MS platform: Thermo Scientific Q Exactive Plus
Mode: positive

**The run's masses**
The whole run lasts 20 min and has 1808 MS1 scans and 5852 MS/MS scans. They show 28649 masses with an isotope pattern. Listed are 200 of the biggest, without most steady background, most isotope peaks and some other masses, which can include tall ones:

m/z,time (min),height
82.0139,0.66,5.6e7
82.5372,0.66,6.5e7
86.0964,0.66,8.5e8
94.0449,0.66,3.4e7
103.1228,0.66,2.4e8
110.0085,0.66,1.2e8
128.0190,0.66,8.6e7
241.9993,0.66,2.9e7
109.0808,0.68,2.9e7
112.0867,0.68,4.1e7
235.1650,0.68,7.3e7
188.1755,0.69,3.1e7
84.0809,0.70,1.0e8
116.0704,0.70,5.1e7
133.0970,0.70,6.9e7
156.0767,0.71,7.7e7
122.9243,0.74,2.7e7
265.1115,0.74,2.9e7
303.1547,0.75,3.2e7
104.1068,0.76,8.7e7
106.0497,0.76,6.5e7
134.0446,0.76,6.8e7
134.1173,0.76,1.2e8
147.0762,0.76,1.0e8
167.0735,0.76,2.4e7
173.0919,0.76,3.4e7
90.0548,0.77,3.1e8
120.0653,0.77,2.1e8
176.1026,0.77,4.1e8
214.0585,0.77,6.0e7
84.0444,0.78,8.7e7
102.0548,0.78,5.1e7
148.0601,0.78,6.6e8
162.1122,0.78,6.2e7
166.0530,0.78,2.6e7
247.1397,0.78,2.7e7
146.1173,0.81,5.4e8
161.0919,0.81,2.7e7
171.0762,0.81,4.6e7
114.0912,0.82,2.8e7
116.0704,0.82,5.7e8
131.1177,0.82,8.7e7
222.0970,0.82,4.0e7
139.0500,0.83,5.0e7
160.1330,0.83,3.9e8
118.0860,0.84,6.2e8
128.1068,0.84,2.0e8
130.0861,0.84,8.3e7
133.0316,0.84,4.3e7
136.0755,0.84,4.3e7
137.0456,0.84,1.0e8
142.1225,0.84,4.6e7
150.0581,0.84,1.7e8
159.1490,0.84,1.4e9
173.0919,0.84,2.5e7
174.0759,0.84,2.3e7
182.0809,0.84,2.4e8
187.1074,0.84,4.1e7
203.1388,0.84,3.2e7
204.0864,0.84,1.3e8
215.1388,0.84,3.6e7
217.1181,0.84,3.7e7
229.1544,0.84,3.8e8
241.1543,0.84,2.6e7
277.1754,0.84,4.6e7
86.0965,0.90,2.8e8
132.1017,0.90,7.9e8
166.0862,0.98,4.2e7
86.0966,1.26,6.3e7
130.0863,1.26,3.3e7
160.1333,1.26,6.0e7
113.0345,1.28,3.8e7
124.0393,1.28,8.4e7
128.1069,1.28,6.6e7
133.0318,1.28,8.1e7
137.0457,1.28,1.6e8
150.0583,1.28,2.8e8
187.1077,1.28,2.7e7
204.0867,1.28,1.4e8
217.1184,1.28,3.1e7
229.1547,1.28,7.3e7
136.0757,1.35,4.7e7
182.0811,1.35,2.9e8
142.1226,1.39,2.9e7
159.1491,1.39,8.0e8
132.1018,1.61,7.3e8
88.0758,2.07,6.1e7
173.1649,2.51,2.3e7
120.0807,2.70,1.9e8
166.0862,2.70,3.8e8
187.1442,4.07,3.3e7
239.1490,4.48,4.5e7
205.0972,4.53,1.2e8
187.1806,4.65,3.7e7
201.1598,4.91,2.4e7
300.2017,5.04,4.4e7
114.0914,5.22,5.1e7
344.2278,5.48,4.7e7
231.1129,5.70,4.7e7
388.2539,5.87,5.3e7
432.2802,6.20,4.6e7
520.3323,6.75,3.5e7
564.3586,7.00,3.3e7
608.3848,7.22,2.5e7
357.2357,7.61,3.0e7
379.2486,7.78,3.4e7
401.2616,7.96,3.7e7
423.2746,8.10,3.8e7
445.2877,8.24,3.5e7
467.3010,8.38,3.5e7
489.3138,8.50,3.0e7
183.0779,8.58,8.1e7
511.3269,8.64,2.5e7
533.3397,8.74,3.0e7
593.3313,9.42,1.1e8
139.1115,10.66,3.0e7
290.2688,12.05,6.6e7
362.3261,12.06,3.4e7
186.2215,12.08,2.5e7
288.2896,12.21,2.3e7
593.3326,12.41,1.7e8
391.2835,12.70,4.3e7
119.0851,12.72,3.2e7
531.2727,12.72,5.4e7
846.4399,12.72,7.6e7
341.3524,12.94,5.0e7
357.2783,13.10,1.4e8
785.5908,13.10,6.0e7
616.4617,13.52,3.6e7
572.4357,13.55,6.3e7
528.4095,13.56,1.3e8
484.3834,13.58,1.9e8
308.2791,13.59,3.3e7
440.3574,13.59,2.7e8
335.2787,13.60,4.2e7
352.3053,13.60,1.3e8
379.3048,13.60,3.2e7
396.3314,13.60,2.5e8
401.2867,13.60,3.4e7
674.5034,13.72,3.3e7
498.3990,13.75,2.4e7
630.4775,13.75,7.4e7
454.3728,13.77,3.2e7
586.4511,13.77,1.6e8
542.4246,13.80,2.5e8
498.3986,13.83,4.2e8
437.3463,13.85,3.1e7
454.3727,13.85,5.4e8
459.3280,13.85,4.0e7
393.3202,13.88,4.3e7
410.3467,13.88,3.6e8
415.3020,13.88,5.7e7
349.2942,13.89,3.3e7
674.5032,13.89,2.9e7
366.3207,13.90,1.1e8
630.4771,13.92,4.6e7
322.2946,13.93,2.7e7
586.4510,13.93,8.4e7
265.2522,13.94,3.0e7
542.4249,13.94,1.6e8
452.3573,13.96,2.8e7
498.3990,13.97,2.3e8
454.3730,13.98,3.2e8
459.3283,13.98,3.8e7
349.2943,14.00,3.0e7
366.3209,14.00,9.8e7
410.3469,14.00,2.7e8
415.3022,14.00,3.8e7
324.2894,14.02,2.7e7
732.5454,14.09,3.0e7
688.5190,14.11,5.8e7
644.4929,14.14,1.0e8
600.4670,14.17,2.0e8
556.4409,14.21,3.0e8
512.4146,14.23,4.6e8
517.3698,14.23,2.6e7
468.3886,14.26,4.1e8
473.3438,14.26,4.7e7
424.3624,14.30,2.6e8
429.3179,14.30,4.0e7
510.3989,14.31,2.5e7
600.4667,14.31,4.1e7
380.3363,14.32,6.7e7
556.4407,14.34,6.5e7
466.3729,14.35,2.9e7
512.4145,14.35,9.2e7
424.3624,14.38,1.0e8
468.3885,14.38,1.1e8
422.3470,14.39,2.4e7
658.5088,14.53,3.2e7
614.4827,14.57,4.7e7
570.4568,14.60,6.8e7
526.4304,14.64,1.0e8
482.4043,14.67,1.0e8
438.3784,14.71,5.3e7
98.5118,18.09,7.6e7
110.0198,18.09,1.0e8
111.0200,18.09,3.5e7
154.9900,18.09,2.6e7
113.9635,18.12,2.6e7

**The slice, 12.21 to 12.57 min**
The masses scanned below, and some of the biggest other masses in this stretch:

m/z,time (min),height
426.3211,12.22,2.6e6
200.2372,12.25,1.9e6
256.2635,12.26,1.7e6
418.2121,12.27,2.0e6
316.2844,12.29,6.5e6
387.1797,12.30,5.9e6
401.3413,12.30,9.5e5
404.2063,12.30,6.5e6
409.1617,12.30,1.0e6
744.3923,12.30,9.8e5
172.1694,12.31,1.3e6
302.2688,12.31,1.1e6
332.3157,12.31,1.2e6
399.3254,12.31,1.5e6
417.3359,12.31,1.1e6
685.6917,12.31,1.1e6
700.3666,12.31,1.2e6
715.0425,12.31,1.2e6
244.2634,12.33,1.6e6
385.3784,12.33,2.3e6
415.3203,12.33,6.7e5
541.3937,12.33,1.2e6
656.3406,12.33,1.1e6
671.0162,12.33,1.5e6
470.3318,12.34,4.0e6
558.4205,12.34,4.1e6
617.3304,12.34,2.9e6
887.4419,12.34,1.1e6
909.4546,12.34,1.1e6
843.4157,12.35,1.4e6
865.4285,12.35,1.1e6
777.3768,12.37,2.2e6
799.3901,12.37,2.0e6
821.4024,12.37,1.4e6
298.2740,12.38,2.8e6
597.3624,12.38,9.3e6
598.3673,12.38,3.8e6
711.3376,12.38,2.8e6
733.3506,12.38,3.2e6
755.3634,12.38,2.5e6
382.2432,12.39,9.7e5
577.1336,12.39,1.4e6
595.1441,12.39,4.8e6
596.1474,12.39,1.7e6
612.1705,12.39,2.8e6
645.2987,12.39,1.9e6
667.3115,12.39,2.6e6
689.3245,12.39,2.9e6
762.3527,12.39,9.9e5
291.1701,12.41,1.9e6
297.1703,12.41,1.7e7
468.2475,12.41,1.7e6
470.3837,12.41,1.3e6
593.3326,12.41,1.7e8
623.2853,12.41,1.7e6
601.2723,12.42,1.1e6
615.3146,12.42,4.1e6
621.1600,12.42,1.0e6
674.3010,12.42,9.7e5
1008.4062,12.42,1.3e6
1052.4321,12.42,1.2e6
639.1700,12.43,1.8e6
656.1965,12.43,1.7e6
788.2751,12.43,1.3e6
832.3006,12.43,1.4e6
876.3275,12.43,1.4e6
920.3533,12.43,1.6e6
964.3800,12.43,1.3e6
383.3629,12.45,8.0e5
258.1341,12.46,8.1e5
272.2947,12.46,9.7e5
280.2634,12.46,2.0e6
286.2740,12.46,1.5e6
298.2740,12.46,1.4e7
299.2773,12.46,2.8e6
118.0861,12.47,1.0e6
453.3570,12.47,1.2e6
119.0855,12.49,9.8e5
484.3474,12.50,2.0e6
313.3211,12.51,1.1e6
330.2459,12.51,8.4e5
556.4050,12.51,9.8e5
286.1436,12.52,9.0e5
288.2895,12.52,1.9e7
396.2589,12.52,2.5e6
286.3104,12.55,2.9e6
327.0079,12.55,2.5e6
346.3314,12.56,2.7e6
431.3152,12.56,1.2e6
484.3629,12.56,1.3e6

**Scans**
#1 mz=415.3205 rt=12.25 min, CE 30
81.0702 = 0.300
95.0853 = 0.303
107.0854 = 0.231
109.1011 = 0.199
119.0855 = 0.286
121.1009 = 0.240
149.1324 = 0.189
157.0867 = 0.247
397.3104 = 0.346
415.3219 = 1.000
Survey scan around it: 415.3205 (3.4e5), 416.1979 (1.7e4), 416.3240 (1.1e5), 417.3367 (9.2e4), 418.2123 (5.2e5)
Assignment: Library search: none. No formula scored well. Neutral losses: H2O to 397.3104. Fragments with one fitting formula: 149.1324 C11H17+, 121.1009 C9H13+, 119.0855 C9H11+, 109.1011 C8H13+, 107.0854 C8H11+, 95.0853 C7H11+, 81.0702 C6H9+.

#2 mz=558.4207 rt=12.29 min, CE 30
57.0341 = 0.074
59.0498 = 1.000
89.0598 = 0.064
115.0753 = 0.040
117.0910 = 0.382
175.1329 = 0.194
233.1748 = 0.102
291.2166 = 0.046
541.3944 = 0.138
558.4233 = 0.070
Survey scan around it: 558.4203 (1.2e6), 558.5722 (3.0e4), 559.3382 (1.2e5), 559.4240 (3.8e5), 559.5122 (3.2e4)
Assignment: [M+NH4]+ of C27H56O10, probably PPG (9), CC(O)COC(C)COC(C)COC(C)COC(C)COC(C)COC(C)COC(C)COC(C)CO. Estimated probability 0.84. Likely class: Organooxygen compounds.
Peak formulas, by exact mass: 57.0341 C3H5O+ | 59.0498 C3H7O+ | 89.0598 C4H9O2+ from *COC(C)CO | 117.0910 C6H13O2+ | 175.1329 C9H19O3+ | 233.1748 C12H25O4+ | 291.2166 C15H31O5+ | 541.3944 C27H57O10+ | 558.4233 precursor
Candidates for C27H56O10 [M+NH4]+, with the chance of each: PPG (9), CC(O)COC(C)COC(C)COC(C)COC(C)COC(C)COC(C)COC(C)COC(C)CO: 0.84 | none of these: 0.16

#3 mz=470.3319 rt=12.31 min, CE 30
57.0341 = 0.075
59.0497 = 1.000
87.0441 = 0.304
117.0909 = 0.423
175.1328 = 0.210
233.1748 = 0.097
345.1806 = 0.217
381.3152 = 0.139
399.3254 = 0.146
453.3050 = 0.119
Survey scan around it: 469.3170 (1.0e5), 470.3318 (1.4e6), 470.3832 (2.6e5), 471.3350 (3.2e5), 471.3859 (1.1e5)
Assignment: Tentative composition C22H48NO9+. Estimated probability 0.54.
Peak formulas, by exact mass: 57.0341 C3H5O+ | 59.0497 C3H7O+ | 87.0441 C4H7O2+ | 117.0909 C6H13O2+ | 175.1328 C9H19O3+ | 233.1748 C12H25O4+ | 453.3050 C22H45O9+

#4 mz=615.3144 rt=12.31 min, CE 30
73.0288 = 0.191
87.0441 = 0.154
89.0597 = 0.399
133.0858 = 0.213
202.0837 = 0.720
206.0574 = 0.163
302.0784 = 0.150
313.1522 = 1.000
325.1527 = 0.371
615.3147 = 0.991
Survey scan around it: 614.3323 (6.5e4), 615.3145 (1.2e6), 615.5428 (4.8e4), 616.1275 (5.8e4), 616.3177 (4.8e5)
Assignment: [M+Na]+ of C33H44N4O6; best candidate, uncertain: Urobilinogen, CCC1=C(C)C(Cc2[nH]c(Cc3[nH]c(CC4NC(=O)C(C)=C4CC)c(C)c3CCC(=O)O)c(CCC(=O)O)c2C)NC1=O. Estimated probability 0.69. Likely class: Tetrapyrroles and derivatives. A better scan would help confirm this.
Peak formulas, by exact mass: 73.0288 C3H5O2+ | 87.0441 C4H7O2+ | 202.0837 C10H13NNaO2+ | 206.0574 C12H9NNaO+ | 302.0784 C17H13NNaO3+ | 313.1522 C16H22N2NaO3+ | 325.1527 C17H22N2NaO3+ | 615.3147 precursor
Candidates for C33H44N4O6 [M+Na]+, with the chance of each: Urobilinogen, CCC1=C(C)C(Cc2[nH]c(Cc3[nH]c(CC4NC(=O)C(C)=C4CC)c(C)c3CCC(=O)O)c(CCC(=O)O)c2C)NC1=O: 0.69 | CCC1=C(C)C(Cc2[nH]c(Cc3[nH]c(CC4NC(=O)C(CC)=C4C)c(C)c3CCC(=O)O)c(CCC(=O)O)c2C)NC1=O: 0.07 | none of these: 0.24

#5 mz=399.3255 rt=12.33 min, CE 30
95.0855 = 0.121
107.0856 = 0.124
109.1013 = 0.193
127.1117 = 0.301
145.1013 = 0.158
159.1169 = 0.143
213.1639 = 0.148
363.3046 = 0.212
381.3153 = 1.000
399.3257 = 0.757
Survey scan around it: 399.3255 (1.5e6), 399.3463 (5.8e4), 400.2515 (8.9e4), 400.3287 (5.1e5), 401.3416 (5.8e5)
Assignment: Ion formula C27H43O2+; adduct and structure open. Estimated probability 1.00. Likely class: Steroids and steroid derivatives.
Peak formulas, by exact mass: 95.0855 C7H11+ | 107.0856 C8H11+ | 109.1013 C8H13+ | 127.1117 C8H15O+ | 145.1013 C11H13+ | 159.1169 C12H15+ | 213.1639 C16H21+ | 363.3046 C27H39+ | 381.3153 C27H41O+ | 399.3257 precursor

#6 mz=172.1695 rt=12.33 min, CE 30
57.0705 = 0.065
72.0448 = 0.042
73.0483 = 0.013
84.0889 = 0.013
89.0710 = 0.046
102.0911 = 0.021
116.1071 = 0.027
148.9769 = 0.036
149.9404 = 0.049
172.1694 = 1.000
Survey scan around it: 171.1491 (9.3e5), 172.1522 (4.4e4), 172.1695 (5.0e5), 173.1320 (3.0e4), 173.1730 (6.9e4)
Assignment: C10H22NO+; most likely C10H21NO as [M+H]+. No structure assigned.

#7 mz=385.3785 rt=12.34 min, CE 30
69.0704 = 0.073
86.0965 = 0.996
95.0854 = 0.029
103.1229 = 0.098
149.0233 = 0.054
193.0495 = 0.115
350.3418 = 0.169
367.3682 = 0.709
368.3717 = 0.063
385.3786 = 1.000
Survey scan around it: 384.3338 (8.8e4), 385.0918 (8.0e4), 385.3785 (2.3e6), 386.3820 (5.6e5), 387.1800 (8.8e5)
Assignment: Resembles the [M+H]+ spectrum of 3-hydroxylauroyl cadaverine (CCCCCCCCCC(O)CC(=O)NCCCCCN, m/z 301.2850); the precursor differs by +C6H12. (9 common, 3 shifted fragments) Ion C23H49N2O2+, neutral C23H48N2O2. Most simply C6H12 more (longer chain), position undetermined. The formula is firmer than the structure.
Peak formulas, by exact mass: 69.0704 C5H9+ | 86.0965 C5H12N+ | 95.0854 C7H11+ | 103.1229 C5H15N2+ | 350.3418 C23H44NO+ | 367.3682 C23H47N2O+ | 385.3786 precursor

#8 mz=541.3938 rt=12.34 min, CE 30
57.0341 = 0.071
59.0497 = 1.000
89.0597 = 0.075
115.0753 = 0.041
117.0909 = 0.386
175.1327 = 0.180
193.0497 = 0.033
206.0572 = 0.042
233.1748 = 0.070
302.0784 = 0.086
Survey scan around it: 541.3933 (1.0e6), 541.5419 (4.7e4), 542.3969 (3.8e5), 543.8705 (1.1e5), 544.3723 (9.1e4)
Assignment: Comes out with scan 2, and the two masses fit one molecule, C27H56O10, as [M+NH4]+ there and [M+H]+ here. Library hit: PPG (9); C27H56O10; [M+H]+; CC(O)COC(C)COC(C)COC(C)COC(C)COC(C)COC(C)COC(C)COC(C)CO. Compound class: Organooxygen compounds.
Peak formulas, by exact mass: 57.0341 C3H5O+ | 59.0497 C3H7O+ | 115.0753 C6H11O2+ | 117.0909 C6H13O2+ | 175.1327 C9H19O3+ | 233.1748 C12H25O4+

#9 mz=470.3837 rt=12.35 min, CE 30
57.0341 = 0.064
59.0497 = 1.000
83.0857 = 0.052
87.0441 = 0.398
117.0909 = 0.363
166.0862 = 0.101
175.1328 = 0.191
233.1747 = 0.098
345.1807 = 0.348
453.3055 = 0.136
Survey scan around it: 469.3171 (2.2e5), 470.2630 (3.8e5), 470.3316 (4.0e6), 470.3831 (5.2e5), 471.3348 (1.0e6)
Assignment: [M+NH4]+ of C27H48O5; a weak lead is 5beta-cholestane-3alpha,7alpha,12alpha,24,26-pentol, CC(CO)C(O)CCC(C)C1CCC2C3C(O)CC4CC(O)CCC4(C)C3CC(O)C12C or something close to it. Estimated probability 0.66. The spectrum may be mixed.
Peak formulas, by exact mass: 57.0341 C3H5O+ | 59.0497 C3H7O+ | 83.0857 C6H11+ | 87.0441 C4H7O2+ | 117.0909 C6H13O2+ | 166.0862 C9H12NO2+ | 175.1328 C9H19O3+ | 233.1747 C12H25O4+

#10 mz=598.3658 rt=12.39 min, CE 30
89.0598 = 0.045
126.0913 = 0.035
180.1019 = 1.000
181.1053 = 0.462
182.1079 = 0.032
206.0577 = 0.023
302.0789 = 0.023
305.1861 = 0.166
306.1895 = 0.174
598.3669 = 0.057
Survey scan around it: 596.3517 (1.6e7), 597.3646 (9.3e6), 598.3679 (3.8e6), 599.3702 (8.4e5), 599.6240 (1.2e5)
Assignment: [M+H]+ of C33H48N4O6; best candidate, uncertain: Stercobilinogen, CCC1C(=O)NC(Cc2[nH]c(Cc3[nH]c(CC4NC(=O)C(C)C4CC)c(C)c3CCC(=O)O)c(CCC(=O)O)c2C)C1C. Estimated probability 0.60. Likely class: Tetrapyrroles and derivatives. The selected precursor is its M+1 isotope peak.

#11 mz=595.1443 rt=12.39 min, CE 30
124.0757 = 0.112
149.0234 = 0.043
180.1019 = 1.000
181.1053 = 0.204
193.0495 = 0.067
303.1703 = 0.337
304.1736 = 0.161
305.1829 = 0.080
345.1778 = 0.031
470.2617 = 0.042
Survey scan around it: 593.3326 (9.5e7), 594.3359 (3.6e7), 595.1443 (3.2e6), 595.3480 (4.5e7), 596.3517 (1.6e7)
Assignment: Ion formula C30H27O13+; adduct and structure open. A better scan would help confirm this. Much of the strong signal is not assigned to this ion. The spectrum may be mixed.

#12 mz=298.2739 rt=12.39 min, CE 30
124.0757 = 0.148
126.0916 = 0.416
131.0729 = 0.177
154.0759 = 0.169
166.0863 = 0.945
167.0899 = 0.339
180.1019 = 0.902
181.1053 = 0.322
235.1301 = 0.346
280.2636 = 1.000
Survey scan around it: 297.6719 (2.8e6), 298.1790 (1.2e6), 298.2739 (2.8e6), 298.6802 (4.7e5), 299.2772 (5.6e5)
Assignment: C18H36NO2+; most likely C18H35NO2 as [M+H]+. No structure assigned. Much of the strong signal is not assigned to this ion. The spectrum may be mixed.

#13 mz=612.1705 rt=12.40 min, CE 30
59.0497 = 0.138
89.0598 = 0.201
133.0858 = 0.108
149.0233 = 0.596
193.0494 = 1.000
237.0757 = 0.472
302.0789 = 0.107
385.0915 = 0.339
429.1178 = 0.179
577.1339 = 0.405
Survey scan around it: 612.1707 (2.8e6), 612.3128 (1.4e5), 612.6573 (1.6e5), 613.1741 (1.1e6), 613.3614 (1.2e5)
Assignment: [M+NH4]+ of C30H26O13; a weak lead is O=C(O)c1ccc(C(=O)OCCOC(=O)c2ccc(C(=O)OCCOC(=O)c3ccc(C(=O)OCCO)cc3)cc2)cc1 or something close to it. Estimated probability 0.51. Likely class: Carboxylic acids and derivatives.
Peak formulas, by exact mass: 59.0497 C3H7O+ | 89.0598 C4H9O2+ | 133.0858 C6H13O3+ | 149.0233 C8H5O3+ | 193.0494 C10H9O4+ | 237.0757 C12H13O5+ | 302.0789 C16H14O6+• | 385.0915 C20H17O8+ | 429.1178 C22H21O9+ | 577.1339 C30H25O12+
Candidates for C30H26O13 [M+NH4]+, with the chance of each: O=C(O)c1ccc(C(=O)OCCOC(=O)c2ccc(C(=O)OCCOC(=O)c3ccc(C(=O)OCCO)cc3)cc2)cc1: 0.26 | none of these: 0.74

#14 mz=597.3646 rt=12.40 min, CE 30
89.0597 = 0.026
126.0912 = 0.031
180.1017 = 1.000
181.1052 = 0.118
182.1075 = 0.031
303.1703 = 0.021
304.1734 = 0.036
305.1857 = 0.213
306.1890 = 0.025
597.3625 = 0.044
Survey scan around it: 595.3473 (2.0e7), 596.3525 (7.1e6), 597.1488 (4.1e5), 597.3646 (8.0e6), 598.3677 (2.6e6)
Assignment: [M+H]+ of C33H48N4O6, probably Stercobilinogen, CCC1C(=O)NC(Cc2[nH]c(Cc3[nH]c(CC4NC(=O)C(C)C4CC)c(C)c3CCC(=O)O)c(CCC(=O)O)c2C)C1C. Estimated probability 0.71. Likely class: Tetrapyrroles and derivatives.
Peak formulas, by exact mass: 180.1017 C10H14NO2+ | 305.1857 C17H25N2O3+ | 597.3625 precursor
Candidates for C33H48N4O6 [M+H]+, with the chance of each: Stercobilinogen, CCC1C(=O)NC(Cc2[nH]c(Cc3[nH]c(CC4NC(=O)C(C)C4CC)c(C)c3CCC(=O)O)c(CCC(=O)O)c2C)C1C: 0.71 | none of these: 0.29

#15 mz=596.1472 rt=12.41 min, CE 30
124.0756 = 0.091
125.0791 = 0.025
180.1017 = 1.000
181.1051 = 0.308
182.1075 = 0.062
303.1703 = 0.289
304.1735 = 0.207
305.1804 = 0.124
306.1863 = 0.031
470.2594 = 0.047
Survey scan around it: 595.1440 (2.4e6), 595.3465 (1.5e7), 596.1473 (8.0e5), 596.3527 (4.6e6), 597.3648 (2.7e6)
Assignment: Tentative composition C30H27O13+. The selected precursor is its M+1 isotope peak. The spectrum may be mixed.

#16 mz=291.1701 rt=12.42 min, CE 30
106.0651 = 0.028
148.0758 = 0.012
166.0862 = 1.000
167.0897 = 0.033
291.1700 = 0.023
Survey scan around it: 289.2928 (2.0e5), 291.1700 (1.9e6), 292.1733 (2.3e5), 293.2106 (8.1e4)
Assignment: Tentative composition C16H23N2O3+. Estimated probability 0.64. Likely class: Benzene and substituted derivatives.
Peak formulas, by exact mass: 166.0862 C9H12NO2+ | 291.1700 precursor

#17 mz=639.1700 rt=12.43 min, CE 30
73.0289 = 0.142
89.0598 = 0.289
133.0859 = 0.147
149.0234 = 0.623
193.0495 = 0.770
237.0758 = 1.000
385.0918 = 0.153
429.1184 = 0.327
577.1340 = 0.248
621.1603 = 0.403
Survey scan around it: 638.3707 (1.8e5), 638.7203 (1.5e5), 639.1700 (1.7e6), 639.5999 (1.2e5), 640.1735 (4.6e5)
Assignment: [M+H]+ of C32H30O14; a weak lead is O=C(OCCO)c1ccc(C(=O)OCCOC(=O)c2ccc(C(=O)OCCOC(=O)c3ccc(C(=O)OCCO)cc3)cc2)cc1 or something close to it. Estimated probability 0.52.
Peak formulas, by exact mass: 73.0289 C3H5O2+ | 89.0598 C4H9O2+ | 133.0859 C6H13O3+ | 149.0234 C8H5O3+ | 193.0495 C10H9O4+ | 237.0758 C12H13O5+ | 385.0918 C20H17O8+ | 429.1184 C22H21O9+ | 577.1340 C30H25O12+ | 621.1603 C32H29O13+
Candidates for C32H30O14 [M+H]+, with the chance of each: O=C(OCCO)c1ccc(C(=O)OCCOC(=O)c2ccc(C(=O)OCCOC(=O)c3ccc(C(=O)OCCO)cc3)cc2)cc1: 0.41 | O=C(OCCO)c1cccc(C(=O)OCCOC(=O)c2ccc(C(=O)OCCOC(=O)c3cccc(C(=O)OCCO)c3)cc2)c1: 0.04 | none of these: 0.55

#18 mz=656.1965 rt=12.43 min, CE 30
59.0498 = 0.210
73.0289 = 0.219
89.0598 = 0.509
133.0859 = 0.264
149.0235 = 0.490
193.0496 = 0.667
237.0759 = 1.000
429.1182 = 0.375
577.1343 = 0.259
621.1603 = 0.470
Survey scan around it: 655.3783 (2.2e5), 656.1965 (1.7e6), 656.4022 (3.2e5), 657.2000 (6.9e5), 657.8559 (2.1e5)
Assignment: Elutes with scan 17, and together they fit one molecule, C32H30O14, as [M+H]+ there and [M+NH4]+ here. [M+NH4]+ of C32H30O14; a weak lead is O=C(OCCO)c1ccc(C(=O)OCCOC(=O)c2ccc(C(=O)OCCOC(=O)c3ccc(C(=O)OCCO)cc3)cc2)cc1 or something close to it. Estimated probability 0.52.
Peak formulas, by exact mass: 59.0498 C3H7O+ | 73.0289 C3H5O2+ | 89.0598 C4H9O2+ | 133.0859 C6H13O3+ | 149.0235 C8H5O3+ | 193.0496 C10H9O4+ | 237.0759 C12H13O5+ | 429.1182 C22H21O9+ | 577.1343 C30H25O12+ | 621.1603 C32H29O13+
Candidates for C32H30O14 [M+NH4]+, with the chance of each: O=C(OCCO)c1ccc(C(=O)OCCOC(=O)c2ccc(C(=O)OCCOC(=O)c3ccc(C(=O)OCCO)cc3)cc2)cc1: 0.41 | O=C(OCCO)c1cccc(C(=O)OCCOC(=O)c2ccc(C(=O)OCCOC(=O)c3cccc(C(=O)OCCO)c3)cc2)c1: 0.07 | none of these: 0.52

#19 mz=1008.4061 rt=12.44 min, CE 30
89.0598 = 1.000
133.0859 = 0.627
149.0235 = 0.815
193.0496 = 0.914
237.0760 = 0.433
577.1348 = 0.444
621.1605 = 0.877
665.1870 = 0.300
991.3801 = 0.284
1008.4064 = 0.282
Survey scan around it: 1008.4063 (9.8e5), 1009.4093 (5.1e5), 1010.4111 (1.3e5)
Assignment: Tentative composition C48H66NO22+. Estimated probability 0.74.
Peak formulas, by exact mass: 89.0598 C4H9O2+ | 133.0859 C6H13O3+ | 149.0235 C8H5O3+ | 193.0496 C10H9O4+ | 237.0760 C12H13O5+ | 991.3801 C48H63O22+ | 1008.4064 precursor

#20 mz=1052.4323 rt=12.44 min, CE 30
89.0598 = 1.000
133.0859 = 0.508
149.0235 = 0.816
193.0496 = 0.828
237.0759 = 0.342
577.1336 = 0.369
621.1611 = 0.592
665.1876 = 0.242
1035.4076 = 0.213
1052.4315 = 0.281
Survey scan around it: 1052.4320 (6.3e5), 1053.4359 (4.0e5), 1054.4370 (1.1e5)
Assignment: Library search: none. No formula scored well. Neutral losses: NH3 to 1035.4076. Fragments with one fitting formula: 133.0859 C6H13O3+, 89.0598 C4H9O2+.

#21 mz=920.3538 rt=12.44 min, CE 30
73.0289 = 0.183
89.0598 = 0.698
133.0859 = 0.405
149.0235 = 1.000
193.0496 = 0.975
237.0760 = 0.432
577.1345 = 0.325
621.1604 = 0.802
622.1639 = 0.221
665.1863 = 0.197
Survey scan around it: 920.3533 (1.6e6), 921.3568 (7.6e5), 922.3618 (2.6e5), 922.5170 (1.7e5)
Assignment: Tentative composition C44H58NO20+. Estimated probability 0.68.
Peak formulas, by exact mass: 73.0289 C3H5O2+ | 89.0598 C4H9O2+ | 133.0859 C6H13O3+ | 149.0235 C8H5O3+ | 193.0496 C10H9O4+ | 237.0760 C12H13O5+

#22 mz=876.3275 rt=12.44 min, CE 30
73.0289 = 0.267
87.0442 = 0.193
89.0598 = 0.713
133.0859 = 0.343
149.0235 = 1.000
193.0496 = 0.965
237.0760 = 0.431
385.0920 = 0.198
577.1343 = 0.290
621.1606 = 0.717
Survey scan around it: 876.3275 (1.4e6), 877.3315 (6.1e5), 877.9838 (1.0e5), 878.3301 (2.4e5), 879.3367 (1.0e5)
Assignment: C42H54NO19+; most likely C42H50O19 as [M+NH4]+. No structure assigned. Estimated probability 0.79.
Peak formulas, by exact mass: 73.0289 C3H5O2+ | 87.0442 C4H7O2+ | 89.0598 C4H9O2+ | 133.0859 C6H13O3+ | 149.0235 C8H5O3+ | 193.0496 C10H9O4+ | 237.0760 C12H13O5+ | 385.0920 C20H17O8+
Candidates for C42H50O19 [M+NH4]+, with the chance of each: O=C(OCCOCCO)c1ccc(C(=O)OCCOCCOC(=O)c2ccc(C(=O)OCCOCCOC(=O)c3ccc(C(=O)OCCOCCOCCO)cc3)cc2)cc1 (in silico): 0.17 | none of these: 0.83

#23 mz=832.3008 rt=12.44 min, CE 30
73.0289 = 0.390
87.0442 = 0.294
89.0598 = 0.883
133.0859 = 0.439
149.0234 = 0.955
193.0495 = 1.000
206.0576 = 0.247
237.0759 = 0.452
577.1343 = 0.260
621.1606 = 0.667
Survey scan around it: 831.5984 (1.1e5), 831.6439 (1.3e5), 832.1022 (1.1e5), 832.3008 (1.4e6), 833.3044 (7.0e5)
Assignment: Tentative composition C40H50NO18+. Estimated probability 0.68.
Peak formulas, by exact mass: 73.0289 C3H5O2+ | 87.0442 C4H7O2+ | 89.0598 C4H9O2+ | 133.0859 C6H13O3+ | 149.0234 C8H5O3+ | 193.0495 C10H9O4+ | 206.0576 C11H10O4+• | 237.0759 C12H13O5+
Candidates for C40H46O18 [M+NH4]+, with the chance of each: O=C(OCCOCCO)c1ccc(C(=O)OCCOCCOC(=O)c2ccc(C(=O)OCCOCCOC(=O)c3ccc(C(=O)OCCOCCO)cc3)cc2)cc1: 0.14 | O=C(OCCOCCOCCO)c1ccc(C(=O)OCCOC(=O)c2ccc(C(=O)OCCOC(=O)c3ccc(C(=O)OCCOCCOCCO)cc3)cc2)cc1 (in silico): 0.03 | none of these: 0.83

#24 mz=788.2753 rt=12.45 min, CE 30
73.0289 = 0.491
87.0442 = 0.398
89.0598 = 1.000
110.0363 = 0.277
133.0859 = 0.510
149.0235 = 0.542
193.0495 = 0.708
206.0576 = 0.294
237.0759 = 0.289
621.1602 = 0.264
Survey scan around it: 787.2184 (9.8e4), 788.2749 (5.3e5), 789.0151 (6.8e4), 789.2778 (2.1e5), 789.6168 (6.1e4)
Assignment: C38H46NO17+; most likely C38H42O17 as [M+NH4]+. No structure assigned. Estimated probability 0.75.
Peak formulas, by exact mass: 73.0289 C3H5O2+ | 87.0442 C4H7O2+ | 89.0598 C4H9O2+ | 110.0363 C6H6O2+• | 133.0859 C6H13O3+ | 149.0235 C8H5O3+ | 193.0495 C10H9O4+ | 206.0576 C11H10O4+• | 237.0759 C12H13O5+

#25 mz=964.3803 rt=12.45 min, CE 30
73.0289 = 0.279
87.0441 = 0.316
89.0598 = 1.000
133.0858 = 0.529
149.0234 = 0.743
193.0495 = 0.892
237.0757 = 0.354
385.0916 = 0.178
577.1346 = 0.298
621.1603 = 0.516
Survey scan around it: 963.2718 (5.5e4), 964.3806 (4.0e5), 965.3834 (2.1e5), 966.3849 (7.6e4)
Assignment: C46H62NO21+; most likely C46H58O21 as [M+NH4]+. No structure assigned. Estimated probability 0.74.
Peak formulas, by exact mass: 73.0289 C3H5O2+ | 87.0441 C4H7O2+ | 89.0598 C4H9O2+ | 133.0858 C6H13O3+ | 149.0234 C8H5O3+ | 193.0495 C10H9O4+ | 237.0757 C12H13O5+ | 385.0916 C20H17O8+
Candidates for C46H58O21 [M+NH4]+, with the chance of each: O=C(OCCOCCOCCO)c1ccc(C(=O)OCCOCCOC(=O)c2ccc(C(=O)OCCOCCOC(=O)c3ccc(C(=O)OCCOCCOCCOCCO)cc3)cc2)cc1 (in silico): 0.06 | O=C(OCCOCCO)c1ccc(C(=O)OCCOCCOC(=O)c2ccc(C(=O)OCCOCCOC(=O)c3ccc(C(=O)OCCOCCOCCOCCOCCO)cc3)cc2)cc1 (in silico): 0.06 | none of these: 0.88

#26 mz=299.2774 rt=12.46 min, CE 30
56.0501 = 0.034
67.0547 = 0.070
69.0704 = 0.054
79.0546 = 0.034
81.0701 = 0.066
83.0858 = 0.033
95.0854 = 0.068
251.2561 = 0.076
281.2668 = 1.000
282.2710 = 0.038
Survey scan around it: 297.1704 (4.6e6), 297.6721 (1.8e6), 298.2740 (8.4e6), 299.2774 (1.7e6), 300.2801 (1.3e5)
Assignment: Tentative composition C18H36NO2+. The selected precursor is its M+1 isotope peak.

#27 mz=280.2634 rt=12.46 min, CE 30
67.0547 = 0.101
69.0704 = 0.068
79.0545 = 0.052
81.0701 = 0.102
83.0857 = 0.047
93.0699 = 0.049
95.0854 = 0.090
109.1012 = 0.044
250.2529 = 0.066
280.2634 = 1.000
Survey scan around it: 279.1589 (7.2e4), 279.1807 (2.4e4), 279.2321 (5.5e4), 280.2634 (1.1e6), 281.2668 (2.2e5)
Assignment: Ion formula C18H34NO+; adduct and structure open. Estimated probability 0.99.
Peak formulas, by exact mass: 67.0547 C5H7+ | 69.0704 C5H9+ | 79.0545 C6H7+ | 81.0701 C6H9+ | 83.0857 C6H11+ | 93.0699 C7H9+ | 95.0854 C7H11+ | 109.1012 C8H13+ | 250.2529 C17H32N+ | 280.2634 precursor

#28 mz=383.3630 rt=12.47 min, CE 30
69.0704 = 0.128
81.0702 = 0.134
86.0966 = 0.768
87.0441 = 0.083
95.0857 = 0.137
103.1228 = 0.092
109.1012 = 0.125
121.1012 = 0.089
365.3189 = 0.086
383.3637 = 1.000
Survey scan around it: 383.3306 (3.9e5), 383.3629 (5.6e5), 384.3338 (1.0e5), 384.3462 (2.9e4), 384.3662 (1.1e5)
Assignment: C23H47N2O2+; most likely C23H46N2O2 as [M+H]+. No structure assigned. Estimated probability 0.76.
Peak formulas, by exact mass: 69.0704 C5H9+ | 81.0702 C6H9+ | 86.0966 C5H12N+ | 87.0441 C4H7O2+ | 95.0857 C7H11+ | 103.1228 C5H15N2+ | 109.1012 C8H13+ | 121.1012 C9H13+ | 383.3637 precursor

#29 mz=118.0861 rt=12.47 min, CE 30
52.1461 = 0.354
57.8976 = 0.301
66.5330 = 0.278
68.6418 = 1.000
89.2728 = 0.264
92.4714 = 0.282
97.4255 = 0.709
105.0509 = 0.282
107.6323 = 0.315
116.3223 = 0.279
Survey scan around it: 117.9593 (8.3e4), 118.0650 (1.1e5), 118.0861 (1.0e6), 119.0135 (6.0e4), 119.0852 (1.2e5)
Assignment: Tentative composition C5H12NO2+. A better scan would help confirm this. Much of the strong signal is not assigned to this ion.

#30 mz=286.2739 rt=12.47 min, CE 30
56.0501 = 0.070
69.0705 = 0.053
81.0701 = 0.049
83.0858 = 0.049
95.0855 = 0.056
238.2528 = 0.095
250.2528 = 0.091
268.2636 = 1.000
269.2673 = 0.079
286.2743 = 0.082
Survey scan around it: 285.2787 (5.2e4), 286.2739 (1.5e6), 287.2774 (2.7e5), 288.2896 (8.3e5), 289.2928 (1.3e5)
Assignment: C17H36NO2+; most likely C17H35NO2 as [M+H]+. No structure assigned. Estimated probability 0.98. Likely class: Organooxygen compounds.
Peak formulas, by exact mass: 56.0501 C3H6N+ | 69.0705 C5H9+ | 81.0701 C6H9+ | 83.0858 C6H11+ | 95.0855 C7H11+ | 238.2528 C16H32N+ | 250.2528 C17H32N+ | 268.2636 C17H34NO+ | 286.2743 precursor

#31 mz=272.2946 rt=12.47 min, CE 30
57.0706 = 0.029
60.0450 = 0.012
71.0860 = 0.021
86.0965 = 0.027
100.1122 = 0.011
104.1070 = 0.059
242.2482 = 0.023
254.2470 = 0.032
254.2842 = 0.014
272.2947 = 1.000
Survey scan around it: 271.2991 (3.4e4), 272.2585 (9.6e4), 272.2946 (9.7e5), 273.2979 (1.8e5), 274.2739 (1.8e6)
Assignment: C17H38NO+; most likely C17H37NO as [M+H]+. No structure assigned. Estimated probability 0.85. Likely class: Organonitrogen compounds.
Peak formulas, by exact mass: 57.0706 C4H9+ | 60.0450 C2H6NO+ | 71.0860 C5H11+ | 86.0965 C5H12N+ | 100.1122 C6H14N+ | 104.1070 C5H14NO+ | 242.2482 C15H32NO+ | 254.2842 C17H36N+ | 272.2947 precursor
Candidates for C17H37NO [M+H]+, with the chance of each: 2-[dodecyl(propyl)amino]ethanol, CCCCCCCCCCCCN(CCC)CCO: 0.38 | none of these: 0.62

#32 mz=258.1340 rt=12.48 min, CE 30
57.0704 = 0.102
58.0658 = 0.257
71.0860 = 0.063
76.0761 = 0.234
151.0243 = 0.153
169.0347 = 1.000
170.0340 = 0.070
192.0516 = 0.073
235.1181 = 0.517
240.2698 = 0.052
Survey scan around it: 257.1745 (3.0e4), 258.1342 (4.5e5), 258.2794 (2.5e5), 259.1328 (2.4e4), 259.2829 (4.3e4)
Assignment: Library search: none. No formula scored well. Fragments with one fitting formula: 76.0761 C3H10NO+, 71.0860 C5H11+, 58.0658 C3H8N+, 57.0704 C4H9+.

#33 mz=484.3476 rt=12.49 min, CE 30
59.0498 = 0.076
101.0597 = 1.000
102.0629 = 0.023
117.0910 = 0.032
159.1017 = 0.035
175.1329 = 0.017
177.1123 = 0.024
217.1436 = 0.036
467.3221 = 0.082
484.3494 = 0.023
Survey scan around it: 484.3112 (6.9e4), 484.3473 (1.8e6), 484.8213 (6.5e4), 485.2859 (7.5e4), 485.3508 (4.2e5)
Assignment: C23H50NO9+; most likely C23H46O9 as [M+NH4]+. No structure assigned. Estimated probability 0.97.
Peak formulas, by exact mass: 59.0498 C3H7O+ | 101.0597 C5H9O2+ | 467.3221 C23H47O9+ | 484.3494 precursor
Candidates for C23H46O9 [M+NH4]+, with the chance of each: CC(=O)OC(C)COC(C)COC(C)COC(C)COC(C)COC(C)COC(C)CO (in silico): 0.10 | CC(=O)OCC(C)OCC(C)OCC(C)OCC(C)OCC(C)OCC(C)OCC(C)O (in silico): 0.09 | none of these: 0.81

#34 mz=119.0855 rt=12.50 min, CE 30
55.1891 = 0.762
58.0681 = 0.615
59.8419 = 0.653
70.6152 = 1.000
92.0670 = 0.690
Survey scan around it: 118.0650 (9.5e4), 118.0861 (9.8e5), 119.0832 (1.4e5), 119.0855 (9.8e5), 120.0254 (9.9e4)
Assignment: Ion formula C9H11+; adduct and structure open. Possibly formed in the source. Much of the strong signal is not assigned to this ion.

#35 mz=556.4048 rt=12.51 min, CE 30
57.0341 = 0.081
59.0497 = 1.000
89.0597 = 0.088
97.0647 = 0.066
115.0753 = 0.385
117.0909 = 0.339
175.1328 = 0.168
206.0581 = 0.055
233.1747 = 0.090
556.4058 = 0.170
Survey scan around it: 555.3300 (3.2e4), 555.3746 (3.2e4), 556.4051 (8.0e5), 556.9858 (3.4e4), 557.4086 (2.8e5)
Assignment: C27H58NO10+; most likely C27H54O10 as [M+NH4]+. No structure assigned. Estimated probability 0.92. Likely class: Organooxygen compounds.
Peak formulas, by exact mass: 57.0341 C3H5O+ | 59.0497 C3H7O+ | 89.0597 C4H9O2+ | 97.0647 C6H9O+ | 115.0753 C6H11O2+ | 117.0909 C6H13O2+ | 175.1328 C9H19O3+ | 233.1747 C12H25O4+ | 556.4058 precursor
Candidates for C27H54O10 [M+NH4]+, with the chance of each: CC(O)COC(C)COC(C)COC(C)COC(C)COC(C)COC(C)COC(C)COCC1CO1 (in silico): 0.11 | CC(CO)OCC(C)OCC(C)OCC(C)OCC(C)OCC(C)OCC(C)OCC(C)OCC1CO1 (in silico): 0.03 | none of these: 0.86

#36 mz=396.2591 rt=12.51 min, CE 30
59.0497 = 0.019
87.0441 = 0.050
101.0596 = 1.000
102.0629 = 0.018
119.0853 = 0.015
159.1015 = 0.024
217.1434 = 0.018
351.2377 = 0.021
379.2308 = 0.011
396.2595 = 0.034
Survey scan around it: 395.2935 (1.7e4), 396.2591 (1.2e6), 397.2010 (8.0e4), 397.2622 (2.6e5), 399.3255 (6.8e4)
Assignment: C18H38NO8+; most likely C18H34O8 as [M+NH4]+. No structure assigned. Estimated probability 0.81.
Peak formulas, by exact mass: 87.0441 C4H7O2+ | 101.0596 C5H9O2+ | 396.2595 precursor

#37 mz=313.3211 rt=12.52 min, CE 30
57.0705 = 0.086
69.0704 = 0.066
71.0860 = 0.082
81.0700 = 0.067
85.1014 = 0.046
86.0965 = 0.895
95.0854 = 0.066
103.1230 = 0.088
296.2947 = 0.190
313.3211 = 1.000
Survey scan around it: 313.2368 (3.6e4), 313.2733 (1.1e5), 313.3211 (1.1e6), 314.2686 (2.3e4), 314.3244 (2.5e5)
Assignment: C19H41N2O+; most likely C19H40N2O as [M+H]+. No structure assigned. Estimated probability 0.99. Likely class: Fatty Acyls.
Peak formulas, by exact mass: 57.0705 C4H9+ | 69.0704 C5H9+ | 71.0860 C5H11+ | 81.0700 C6H9+ | 85.1014 C6H13+ | 86.0965 C5H12N+ | 95.0854 C7H11+ | 103.1230 C5H15N2+ | 296.2947 C19H38NO+ | 313.3211 precursor

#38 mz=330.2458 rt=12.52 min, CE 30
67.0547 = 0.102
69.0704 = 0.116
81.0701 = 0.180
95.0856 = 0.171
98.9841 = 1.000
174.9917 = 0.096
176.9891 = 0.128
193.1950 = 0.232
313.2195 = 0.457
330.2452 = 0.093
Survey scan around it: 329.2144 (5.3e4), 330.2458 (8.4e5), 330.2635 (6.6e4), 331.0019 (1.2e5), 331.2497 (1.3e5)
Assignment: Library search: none. No formula scored well. Neutral losses: NH3 to 313.2195. Fragments with one fitting formula: 95.0856 C7H11+, 81.0701 C6H9+, 69.0704 C5H9+, 67.0547 C5H7+.

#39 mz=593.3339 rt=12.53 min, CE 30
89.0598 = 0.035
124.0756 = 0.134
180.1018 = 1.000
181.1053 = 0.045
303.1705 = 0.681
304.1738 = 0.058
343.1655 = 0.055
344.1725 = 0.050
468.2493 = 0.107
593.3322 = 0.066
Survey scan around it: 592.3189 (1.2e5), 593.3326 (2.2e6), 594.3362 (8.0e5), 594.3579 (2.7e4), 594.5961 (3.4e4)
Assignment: This mass peaks at the same time as that of scan 4, and the two masses fit one molecule, C33H44N4O6, as [M+Na]+ there and [M+H]+ here. [M+H]+ of C33H44N4O6; best candidate, uncertain: Urobilinogen, CCC1=C(C)C(Cc2[nH]c(Cc3[nH]c(CC4NC(=O)C(C)=C4CC)c(C)c3CCC(=O)O)c(CCC(=O)O)c2C)NC1=O. Estimated probability 0.70. Likely class: Tetrapyrroles and derivatives.
Peak formulas, by exact mass: 124.0756 C7H10NO+ | 180.1018 C10H14NO2+ | 303.1705 C17H23N2O3+ | 343.1655 C19H23N2O4+ | 468.2493 C26H34N3O5+ | 593.3322 precursor
Candidates for C33H44N4O6 [M+H]+, with the chance of each: Urobilinogen, CCC1=C(C)C(Cc2[nH]c(Cc3[nH]c(CC4NC(=O)C(C)=C4CC)c(C)c3CCC(=O)O)c(CCC(=O)O)c2C)NC1=O: 0.70 | CCC1=C(C)C(Cc2[nH]c(Cc3[nH]c(CC4NC(=O)C(CC)=C4C)c(C)c3CCC(=O)O)c(CCC(=O)O)c2C)NC1=O: 0.06 | none of these: 0.24

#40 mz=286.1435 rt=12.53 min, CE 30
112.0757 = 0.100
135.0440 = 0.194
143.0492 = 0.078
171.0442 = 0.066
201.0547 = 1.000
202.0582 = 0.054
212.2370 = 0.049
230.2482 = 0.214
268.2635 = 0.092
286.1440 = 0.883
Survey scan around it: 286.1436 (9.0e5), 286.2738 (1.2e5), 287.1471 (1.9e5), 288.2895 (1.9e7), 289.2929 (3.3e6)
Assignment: Neutral formula C17H19NO3 ([M+H]+); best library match Piperine, SMILES c1c(C=CC=CC(=O)N2CCCCC2)ccc2c1OCO2. (Alkaloids and derivatives).
Peak formulas, by exact mass: 112.0757 C6H10NO+ from *C(=O)N1CCCCC1 | 135.0440 C8H7O2+ | 143.0492 C10H7O+ | 171.0442 C11H7O2+ | 201.0547 C12H9O3+ from *C(=O)C=CC=Cc1ccc2c(c1)OCO2 | 286.1440 precursor

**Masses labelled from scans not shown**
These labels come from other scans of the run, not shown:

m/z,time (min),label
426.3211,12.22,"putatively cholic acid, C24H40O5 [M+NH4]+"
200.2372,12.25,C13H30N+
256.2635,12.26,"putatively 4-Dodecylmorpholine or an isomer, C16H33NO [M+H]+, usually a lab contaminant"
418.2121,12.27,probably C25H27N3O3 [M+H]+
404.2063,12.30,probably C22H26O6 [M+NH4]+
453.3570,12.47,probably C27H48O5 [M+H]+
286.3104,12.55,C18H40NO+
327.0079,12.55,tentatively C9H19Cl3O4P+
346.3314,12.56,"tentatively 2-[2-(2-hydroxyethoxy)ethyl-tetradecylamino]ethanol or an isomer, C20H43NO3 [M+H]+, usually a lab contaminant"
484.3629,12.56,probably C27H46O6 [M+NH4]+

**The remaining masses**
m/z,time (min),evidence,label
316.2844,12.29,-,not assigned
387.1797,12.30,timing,probably [M+H]+ of the molecule that gives 404.2063 (C22H26O6)
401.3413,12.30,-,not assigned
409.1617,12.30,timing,probably [M+Na]+ of the molecule that gives 404.2063 (C22H26O6)
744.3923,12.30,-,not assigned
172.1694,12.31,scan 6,probably C10H21NO [M+H]+
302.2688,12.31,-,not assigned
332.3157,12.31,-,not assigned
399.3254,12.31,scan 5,C27H43O2+
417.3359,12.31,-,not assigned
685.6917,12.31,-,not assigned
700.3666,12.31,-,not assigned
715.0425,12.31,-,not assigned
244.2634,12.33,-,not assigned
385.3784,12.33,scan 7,probably C23H48N2O2 [M+H]+
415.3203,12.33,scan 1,not assigned
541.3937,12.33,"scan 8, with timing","probably [M+H]+ of the molecule that gives 558.4205 (likely PPG (9)), usually a lab contaminant"
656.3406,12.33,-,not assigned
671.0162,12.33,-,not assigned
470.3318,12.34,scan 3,tentatively C22H48NO9+
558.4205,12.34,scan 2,"likely PPG (9), C27H56O10 [M+NH4]+, usually a lab contaminant"
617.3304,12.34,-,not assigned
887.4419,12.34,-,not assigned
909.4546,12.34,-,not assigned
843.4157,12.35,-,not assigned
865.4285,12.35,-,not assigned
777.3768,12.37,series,"probably an ethoxylated polymer, in a series with steps of C2H4O"
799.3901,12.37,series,"probably an ethoxylated polymer, in a series with steps of C2H4O"
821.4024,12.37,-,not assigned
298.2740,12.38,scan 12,probably C18H35NO2 [M+H]+ (the spectrum may be mixed)
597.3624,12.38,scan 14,"likely Stercobilinogen, C33H48N4O6 [M+H]+"
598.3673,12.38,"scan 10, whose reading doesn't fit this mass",not assigned
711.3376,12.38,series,"probably an ethoxylated polymer, in a series with steps of C2H4O"
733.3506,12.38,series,"probably an ethoxylated polymer, in a series with steps of C2H4O"
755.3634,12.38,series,"probably an ethoxylated polymer, in a series with steps of C2H4O"
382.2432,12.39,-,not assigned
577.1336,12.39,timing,"probably [M+H-H2O]+ of the molecule that gives 612.1705 (C30H26O13), usually a lab contaminant"
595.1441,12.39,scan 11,probably C30H27O13+ (the spectrum may be mixed)
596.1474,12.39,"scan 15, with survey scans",probably an isotope peak of 595.1441
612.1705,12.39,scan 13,"tentatively O=C(O)c1ccc(C(=O)OCCOC(=O)c2ccc(C(=O)OCCOC(=O)c3ccc(C(=O)OCCO)cc3)cc2)cc1 or an isomer, C30H26O13 [M+NH4]+, usually a lab contaminant"
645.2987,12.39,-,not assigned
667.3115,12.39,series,"probably an ethoxylated polymer, in a series with steps of C2H4O"
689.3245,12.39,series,"probably an ethoxylated polymer, in a series with steps of C2H4O"
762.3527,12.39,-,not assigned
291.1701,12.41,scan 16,tentatively C16H23N2O3+
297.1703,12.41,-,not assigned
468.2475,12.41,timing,probably an in-source fragment of the molecule that gives 593.3326 (tentatively Urobilinogen)
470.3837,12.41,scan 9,"tentatively 5beta-cholestane-3alpha,7alpha,12alpha,24,26-pentol or an isomer, C27H48O5 [M+NH4]+ (the spectrum may be mixed)"
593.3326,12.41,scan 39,"tentatively Urobilinogen, C33H44N4O6 [M+H]+"
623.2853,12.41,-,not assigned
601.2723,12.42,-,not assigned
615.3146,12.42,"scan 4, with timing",probably [M+Na]+ of the molecule that gives 593.3326 (tentatively Urobilinogen)
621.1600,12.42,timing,"probably [M+H-H2O]+ of the molecule that gives 639.1700 (C32H30O14), usually a lab contaminant"
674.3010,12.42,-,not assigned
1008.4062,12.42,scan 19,tentatively C48H66NO22+
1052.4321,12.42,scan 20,not assigned
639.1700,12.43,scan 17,"tentatively O=C(OCCO)c1ccc(C(=O)OCCOC(=O)c2ccc(C(=O)OCCOC(=O)c3ccc(C(=O)OCCO)cc3)cc2)cc1 or an isomer, C32H30O14 [M+H]+, usually a lab contaminant"
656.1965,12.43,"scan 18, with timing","probably [M+NH4]+ of the molecule that gives 639.1700 (C32H30O14), usually a lab contaminant"
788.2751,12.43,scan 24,probably C38H42O17 [M+NH4]+
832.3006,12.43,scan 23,tentatively C40H50NO18+
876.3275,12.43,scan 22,probably C42H50O19 [M+NH4]+
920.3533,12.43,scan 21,tentatively C44H58NO20+
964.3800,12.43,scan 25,probably C46H58O21 [M+NH4]+
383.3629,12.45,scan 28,probably C23H46N2O2 [M+H]+
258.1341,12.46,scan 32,not assigned
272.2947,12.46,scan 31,probably C17H37NO [M+H]+
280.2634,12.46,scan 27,C18H34NO+
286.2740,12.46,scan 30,probably C17H35NO2 [M+H]+
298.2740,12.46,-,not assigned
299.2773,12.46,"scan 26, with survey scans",probably an isotope peak of 298.2740
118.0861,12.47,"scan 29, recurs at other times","tentatively C5H12NO2+ (the spectrum may be mixed) (perhaps background, or a peak's tail)"
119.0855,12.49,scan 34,probably C9H11+ (the spectrum may be mixed)
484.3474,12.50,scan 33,probably C23H46O9 [M+NH4]+
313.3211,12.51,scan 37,probably C19H40N2O [M+H]+
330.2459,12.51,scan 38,not assigned
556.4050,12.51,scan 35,probably C27H54O10 [M+NH4]+
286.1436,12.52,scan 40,"putatively Piperine, C17H19NO3 [M+H]+"
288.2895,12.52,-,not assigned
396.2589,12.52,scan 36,probably C18H34O8 [M+NH4]+
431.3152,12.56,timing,probably [M+H-2H2O]+ of the molecule that gives 484.3629 (C27H46O6)

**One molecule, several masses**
- At 12.30 min, 3 masses probably come from one molecule, C22H26O6: 404.2063 [M+NH4]+, 387.1797 [M+H]+ and 409.1617 [M+Na]+.
- At 12.34 min, 2 masses probably come from one molecule, likely PPG (9) (C27H56O10), usually a lab contaminant: 558.4205 [M+NH4]+ and 541.3937 [M+H]+.
- At 12.39 min, 2 masses probably come from one molecule, tentatively O=C(O)c1ccc(C(=O)OCCOC(=O)c2ccc(C(=O)OCCOC(=O)c3ccc(C(=O)OCCO)cc3)cc2)cc1 or an isomer (C30H26O13), usually a lab contaminant: 612.1705 [M+NH4]+ and 577.1336 [M+H-H2O]+.
- At 12.41 min, 3 masses probably come from one molecule, tentatively Urobilinogen (C33H44N4O6): 593.3326 [M+H]+, 615.3146 [M+Na]+ and 468.2475 fragment.
- At 12.43 min, 3 masses probably come from one molecule, tentatively O=C(OCCO)c1ccc(C(=O)OCCOC(=O)c2ccc(C(=O)OCCOC(=O)c3ccc(C(=O)OCCO)cc3)cc2)cc1 or an isomer (C32H30O14), usually a lab contaminant: 639.1700 [M+H]+, 656.1965 [M+NH4]+ and 621.1600 [M+H-H2O]+.
- At 12.56 min, 2 masses probably come from one molecule, C27H46O6: 484.3629 [M+NH4]+ and 431.3152 [M+H-2H2O]+.